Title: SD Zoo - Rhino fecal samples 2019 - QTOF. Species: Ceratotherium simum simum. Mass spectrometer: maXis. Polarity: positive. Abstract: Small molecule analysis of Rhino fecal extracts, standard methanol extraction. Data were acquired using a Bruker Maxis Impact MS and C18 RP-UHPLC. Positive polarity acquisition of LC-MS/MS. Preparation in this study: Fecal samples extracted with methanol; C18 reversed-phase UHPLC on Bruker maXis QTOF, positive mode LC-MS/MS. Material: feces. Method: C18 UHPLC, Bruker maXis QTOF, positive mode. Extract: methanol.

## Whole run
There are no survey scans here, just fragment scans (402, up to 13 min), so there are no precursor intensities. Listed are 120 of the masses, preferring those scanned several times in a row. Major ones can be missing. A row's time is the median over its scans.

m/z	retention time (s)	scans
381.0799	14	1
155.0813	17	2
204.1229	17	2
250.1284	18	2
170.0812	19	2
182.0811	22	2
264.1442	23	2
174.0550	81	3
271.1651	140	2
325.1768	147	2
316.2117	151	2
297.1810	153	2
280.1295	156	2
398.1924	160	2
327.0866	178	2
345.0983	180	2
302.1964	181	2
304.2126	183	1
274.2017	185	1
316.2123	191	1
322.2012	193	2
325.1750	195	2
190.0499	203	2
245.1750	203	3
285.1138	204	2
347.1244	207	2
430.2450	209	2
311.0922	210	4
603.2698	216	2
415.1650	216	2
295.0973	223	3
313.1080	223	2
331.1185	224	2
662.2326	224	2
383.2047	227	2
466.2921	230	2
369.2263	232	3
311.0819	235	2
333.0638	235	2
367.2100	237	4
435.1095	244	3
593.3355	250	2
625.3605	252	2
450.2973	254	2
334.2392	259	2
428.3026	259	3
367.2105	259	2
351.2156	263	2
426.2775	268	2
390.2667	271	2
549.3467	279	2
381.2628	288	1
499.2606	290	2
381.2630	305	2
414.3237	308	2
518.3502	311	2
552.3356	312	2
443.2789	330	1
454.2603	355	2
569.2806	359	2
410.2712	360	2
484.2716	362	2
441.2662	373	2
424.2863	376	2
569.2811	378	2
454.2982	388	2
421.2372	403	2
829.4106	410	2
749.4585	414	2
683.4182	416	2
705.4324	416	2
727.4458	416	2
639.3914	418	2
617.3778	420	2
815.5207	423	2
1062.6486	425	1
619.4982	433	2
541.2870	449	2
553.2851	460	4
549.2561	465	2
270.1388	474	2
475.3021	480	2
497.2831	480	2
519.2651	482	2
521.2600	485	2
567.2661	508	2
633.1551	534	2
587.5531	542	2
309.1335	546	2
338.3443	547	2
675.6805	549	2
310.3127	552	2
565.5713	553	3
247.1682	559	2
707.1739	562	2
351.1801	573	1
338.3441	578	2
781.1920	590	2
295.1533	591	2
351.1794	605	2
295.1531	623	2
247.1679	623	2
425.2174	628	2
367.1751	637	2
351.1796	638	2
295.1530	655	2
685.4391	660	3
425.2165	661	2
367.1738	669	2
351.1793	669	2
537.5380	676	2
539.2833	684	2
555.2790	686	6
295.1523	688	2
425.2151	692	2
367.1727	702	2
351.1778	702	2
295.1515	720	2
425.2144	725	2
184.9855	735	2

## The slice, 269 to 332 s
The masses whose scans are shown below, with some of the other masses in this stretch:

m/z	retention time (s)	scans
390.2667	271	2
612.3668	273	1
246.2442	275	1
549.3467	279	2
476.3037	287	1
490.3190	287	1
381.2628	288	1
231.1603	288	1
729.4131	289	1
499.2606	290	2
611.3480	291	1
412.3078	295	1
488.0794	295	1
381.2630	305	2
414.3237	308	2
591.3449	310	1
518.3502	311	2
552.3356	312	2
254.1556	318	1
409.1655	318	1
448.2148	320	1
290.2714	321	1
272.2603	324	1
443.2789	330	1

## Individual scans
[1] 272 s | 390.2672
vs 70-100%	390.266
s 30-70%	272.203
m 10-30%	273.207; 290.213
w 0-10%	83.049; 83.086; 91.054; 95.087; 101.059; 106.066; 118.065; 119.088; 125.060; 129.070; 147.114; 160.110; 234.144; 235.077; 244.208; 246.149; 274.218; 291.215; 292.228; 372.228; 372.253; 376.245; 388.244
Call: C23H36NO4+; most likely C23H35NO4 as [M+H]+. No structure assigned. Confidence 0.77.
Assigned peaks:
390.266: precursor
376.245: C22H34NO4+ loss of CH2
372.253: C23H34NO3+ loss of H2O
292.228: C18H30NO2+ loss of C5H6O2
290.213: C18H28NO2+
274.218: C18H28NO+
272.203: C18H26NO+
246.149: C15H20NO2+
244.208: C17H26N+
129.070: C10H9+
125.060: C7H9O2+
118.065: C8H8N+
106.066: C7H8N+
101.059: C5H9O2+
95.087: C7H11+
91.054: C7H7+
83.086: C6H11+
83.049: C5H7O+

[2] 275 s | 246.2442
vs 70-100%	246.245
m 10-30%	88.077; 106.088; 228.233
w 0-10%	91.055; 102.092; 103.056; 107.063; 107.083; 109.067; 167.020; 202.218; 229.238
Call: Best ion formula, uncertain: C14H32NO2+. A better scan would help confirm this. Confidence 0.70.
Assigned peaks:
246.245: precursor
228.233: C14H30NO+ loss of H2O
202.218: C12H28NO+ loss of C2H4O
106.088: C4H12NO2+
102.092: C5H12NO+
88.077: C4H10NO+

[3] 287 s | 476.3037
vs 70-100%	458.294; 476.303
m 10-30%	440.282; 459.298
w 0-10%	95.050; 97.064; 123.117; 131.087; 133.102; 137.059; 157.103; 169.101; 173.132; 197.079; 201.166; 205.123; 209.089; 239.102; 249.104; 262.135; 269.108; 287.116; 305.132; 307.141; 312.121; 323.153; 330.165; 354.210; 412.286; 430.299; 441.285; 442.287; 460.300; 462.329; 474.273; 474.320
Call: C27H42NO6+; most likely C27H41NO6 as [M+H]+. No structure assigned. Confidence 0.84.
Assigned peaks:
476.303: precursor
458.294: C27H40NO5+ loss of H2O
440.282: C27H38NO4+ loss of 2 H2O
137.059: C8H9O2+
133.102: C10H13+
97.064: C6H9O+

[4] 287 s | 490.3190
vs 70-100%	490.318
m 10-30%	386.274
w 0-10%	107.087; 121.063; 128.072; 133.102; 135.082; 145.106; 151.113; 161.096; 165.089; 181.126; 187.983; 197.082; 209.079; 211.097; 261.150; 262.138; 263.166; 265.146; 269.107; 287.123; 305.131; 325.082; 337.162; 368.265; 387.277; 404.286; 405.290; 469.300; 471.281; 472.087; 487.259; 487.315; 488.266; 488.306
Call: Best ion formula, uncertain: C28H44NO6+. A better scan would help confirm this.

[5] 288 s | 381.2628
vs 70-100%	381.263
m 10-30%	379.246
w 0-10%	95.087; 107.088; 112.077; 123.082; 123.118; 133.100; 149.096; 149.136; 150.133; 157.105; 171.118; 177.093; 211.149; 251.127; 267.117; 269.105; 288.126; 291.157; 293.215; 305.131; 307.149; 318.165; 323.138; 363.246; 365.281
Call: Best ion formula, uncertain: C22H37O5+. A better scan would help confirm this.

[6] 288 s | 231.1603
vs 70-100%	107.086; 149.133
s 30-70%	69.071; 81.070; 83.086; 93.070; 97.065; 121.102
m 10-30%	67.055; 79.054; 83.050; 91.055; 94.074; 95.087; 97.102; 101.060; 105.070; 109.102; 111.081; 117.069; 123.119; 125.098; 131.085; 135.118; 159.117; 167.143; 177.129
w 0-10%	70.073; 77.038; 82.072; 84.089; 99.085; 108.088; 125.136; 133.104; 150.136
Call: Tentatively Dodecanedioic acid, O=C(O)CCCCCCCCCCC(=O)O or a related isomer (C12H22O4, [M+H]+). Confidence 0.55.
Assigned peaks:
177.129: C12H17O+ loss of 3 H2O
167.143: C11H19O+ loss of CH2O2 + H2O
159.117: C12H15+
149.133: C11H17+
135.118: C10H15+
131.085: C10H11+
125.098: C8H13O+
121.102: C9H13+
117.069: C9H9+
111.081: C7H11O+
109.102: C8H13+
107.086: C8H11+
105.070: C8H9+
101.060: C5H9O2+
97.102: C7H13+
97.065: C6H9O+
95.087: C7H11+
93.070: C7H9+
91.055: C7H7+
83.086: C6H11+
83.050: C5H7O+
81.070: C6H9+
79.054: C6H7+
77.038: C6H5+
69.071: C5H9+
67.055: C5H7+

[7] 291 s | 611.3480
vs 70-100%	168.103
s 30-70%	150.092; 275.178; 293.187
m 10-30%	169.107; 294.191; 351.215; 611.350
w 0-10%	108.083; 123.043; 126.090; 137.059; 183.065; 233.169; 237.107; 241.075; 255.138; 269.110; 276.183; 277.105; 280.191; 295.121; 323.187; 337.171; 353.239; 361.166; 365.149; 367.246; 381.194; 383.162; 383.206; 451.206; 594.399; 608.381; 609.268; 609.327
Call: C33H47N4O7+; most likely C33H46N4O7 as [M+H]+. No structure assigned. A better scan would help confirm this. Confidence 0.76.
Assigned peaks:
611.350: precursor
383.162: C21H23N2O5+
353.239: C14H33N4O6+
293.187: C16H25N2O3+
280.191: C16H26NO3+
237.107: C8H17N2O6+
183.065: C9H11O4+
168.103: C9H14NO2+
150.092: C9H12NO+

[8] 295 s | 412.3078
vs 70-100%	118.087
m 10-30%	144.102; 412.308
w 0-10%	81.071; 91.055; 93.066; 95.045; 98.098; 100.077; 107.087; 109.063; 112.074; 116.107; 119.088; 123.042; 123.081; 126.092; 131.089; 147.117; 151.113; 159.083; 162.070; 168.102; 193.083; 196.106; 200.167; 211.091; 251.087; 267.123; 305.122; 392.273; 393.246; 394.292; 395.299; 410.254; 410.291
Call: Best ion formula, uncertain: C23H42NO5+. A better scan would help confirm this. Confidence 0.77.
Assigned peaks:
412.308: precursor
394.292: C23H40NO4+ loss of H2O
144.102: C7H14NO2+
118.087: C5H12NO2+
107.087: C8H11+
91.055: C7H7+
Chance of each structure for C23H41NO5 [M+H]+:
3-Hydroxyhexadecadienoylcarnitine, CCCC=CCC=CCCCCCC(O)CC(=O)OC(CCC(=O)[O-])[N+](C)(C)C: 14%
not listed: 86%

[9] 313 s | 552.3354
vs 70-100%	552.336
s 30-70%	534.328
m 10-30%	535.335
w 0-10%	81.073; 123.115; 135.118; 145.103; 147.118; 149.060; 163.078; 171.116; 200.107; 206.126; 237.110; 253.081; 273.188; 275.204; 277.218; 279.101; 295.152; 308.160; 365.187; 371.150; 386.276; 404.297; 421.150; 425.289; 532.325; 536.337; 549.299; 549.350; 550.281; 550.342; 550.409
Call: Best ion formula, uncertain: C33H46NO6+. A better scan would help confirm this. Confidence 0.77.
Assigned peaks:
552.336: precursor
534.328: C33H44NO5+ loss of H2O
404.297: C28H38NO+
371.150: C21H23O6+
279.101: C18H15O3+
277.218: C18H29O2+
275.204: C18H27O2+
273.188: C18H25O2+
200.107: C13H14NO+
171.116: C13H15+
149.060: C9H9O2+
147.118: C11H15+
145.103: C11H13+
135.118: C10H15+

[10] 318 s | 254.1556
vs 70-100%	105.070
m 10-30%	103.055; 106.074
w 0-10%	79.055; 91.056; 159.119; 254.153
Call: Best ion formula, uncertain: C17H20NO+. Confidence 0.63.
Assigned peaks:
254.153: precursor
105.070: C8H9+
103.055: C8H7+
91.056: C7H7+
79.055: C6H7+

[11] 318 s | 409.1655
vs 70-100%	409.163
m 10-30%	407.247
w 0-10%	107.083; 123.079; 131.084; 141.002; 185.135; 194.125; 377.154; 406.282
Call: Best ion formula, uncertain: C22H26NaO6+. A better scan would help confirm this.

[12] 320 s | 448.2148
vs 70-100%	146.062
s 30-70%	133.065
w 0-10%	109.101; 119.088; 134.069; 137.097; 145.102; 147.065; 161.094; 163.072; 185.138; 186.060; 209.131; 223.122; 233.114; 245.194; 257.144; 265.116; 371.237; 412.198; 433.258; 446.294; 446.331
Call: Best ion formula, uncertain: C27H30NO5+. A better scan would help confirm this. Confidence 0.70.
Assigned peaks:
146.062: C9H8NO+
145.102: C11H13+
137.097: C9H13O+
133.065: C9H9O+
119.088: C9H11+
109.101: C8H13+

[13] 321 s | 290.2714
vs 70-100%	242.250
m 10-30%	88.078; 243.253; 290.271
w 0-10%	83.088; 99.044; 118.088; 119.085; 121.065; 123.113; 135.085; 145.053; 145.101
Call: Best ion formula, uncertain: C16H36NO3+. A better scan would help confirm this. Confidence 0.67.
Assigned peaks:
290.271: precursor
242.250: C15H32NO+ loss of CH4O2
119.085: C9H11+
118.088: C5H12NO2+
Chance of each structure for C16H35NO3 [M+H]+:
N,N-bis(2-hydroxyethyl)dodecan-1-amine oxide, CCCCCCCCCCCC[N+]([O-])(CCO)CCO: 25%
not listed: 75%

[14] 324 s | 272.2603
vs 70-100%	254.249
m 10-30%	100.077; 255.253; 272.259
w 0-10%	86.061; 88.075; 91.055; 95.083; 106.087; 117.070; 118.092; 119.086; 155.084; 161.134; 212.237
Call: C16H34NO2+; most likely C16H33NO2 as [M+H]+. No structure assigned. Confidence 0.78.
Assigned peaks:
272.259: precursor
254.249: C16H32NO+ loss of H2O
212.237: C14H30N+ loss of C2H4O2
106.087: C4H12NO2+
100.077: C5H10NO+
91.055: C7H7+
88.075: C4H10NO+
86.061: C4H8NO+
Chance of each structure for C16H33NO2 [M+H]+:
CCCCCCCCCCCCN1CCOC(O)C1 (in silico): 11%
not listed: 89%

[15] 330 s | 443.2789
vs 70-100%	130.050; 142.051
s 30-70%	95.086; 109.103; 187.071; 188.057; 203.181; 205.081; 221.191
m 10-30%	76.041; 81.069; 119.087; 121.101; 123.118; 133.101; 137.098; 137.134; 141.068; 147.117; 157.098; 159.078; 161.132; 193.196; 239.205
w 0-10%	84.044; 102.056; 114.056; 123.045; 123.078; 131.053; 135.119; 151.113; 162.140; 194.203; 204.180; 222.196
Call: C22H39N2O7+; most likely C22H38N2O7 as [M+H]+. No structure assigned. Confidence 0.88.
Assigned peaks:
221.191: C15H25O+
205.081: C7H13N2O5+
203.181: C15H23+
193.196: C14H25+
188.057: C7H10NO5+
187.071: C7H11N2O4+
161.132: C12H17+
159.078: C6H11N2O3+
157.098: C7H13N2O2+
151.113: C10H15O+
147.117: C11H15+
142.051: C6H8NO3+
141.068: C6H9N2O2+
137.134: C10H17+
137.098: C9H13O+
135.119: C10H15+
133.101: C10H13+
130.050: C5H8NO3+
123.118: C9H15+
123.078: C3H11N2O3+
123.045: C7H7O2+
121.101: C9H13+
119.087: C9H11+
114.056: C5H8NO2+
109.103: C8H13+
102.056: C4H8NO2+
95.086: C7H11+
84.044: C4H6NO+
81.069: C6H9+
76.041: C2H6NO2+

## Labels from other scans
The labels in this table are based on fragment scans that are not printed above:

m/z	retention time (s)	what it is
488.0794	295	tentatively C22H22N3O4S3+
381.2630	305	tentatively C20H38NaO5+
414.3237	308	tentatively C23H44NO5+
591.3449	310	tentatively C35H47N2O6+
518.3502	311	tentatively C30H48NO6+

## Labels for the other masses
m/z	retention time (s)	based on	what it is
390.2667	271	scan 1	probably C23H35NO4 [M+H]+
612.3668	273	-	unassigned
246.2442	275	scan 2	tentatively C14H32NO2+
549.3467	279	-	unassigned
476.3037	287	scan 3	probably C27H41NO6 [M+H]+
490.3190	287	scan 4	tentatively C28H44NO6+
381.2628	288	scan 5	tentatively C22H37O5+
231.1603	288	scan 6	tentatively Dodecanedioic acid or an isomer, C12H22O4 [M+H]+
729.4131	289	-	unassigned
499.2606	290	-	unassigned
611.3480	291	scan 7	probably C33H46N4O7 [M+H]+
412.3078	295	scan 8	tentatively C23H42NO5+
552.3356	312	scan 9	tentatively C33H46NO6+
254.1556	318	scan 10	tentatively C17H20NO+
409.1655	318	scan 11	tentatively C22H26NaO6+
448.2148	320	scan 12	tentatively C27H30NO5+
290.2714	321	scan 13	tentatively C16H36NO3+
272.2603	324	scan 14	probably C16H33NO2 [M+H]+
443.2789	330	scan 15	probably C22H38N2O7 [M+H]+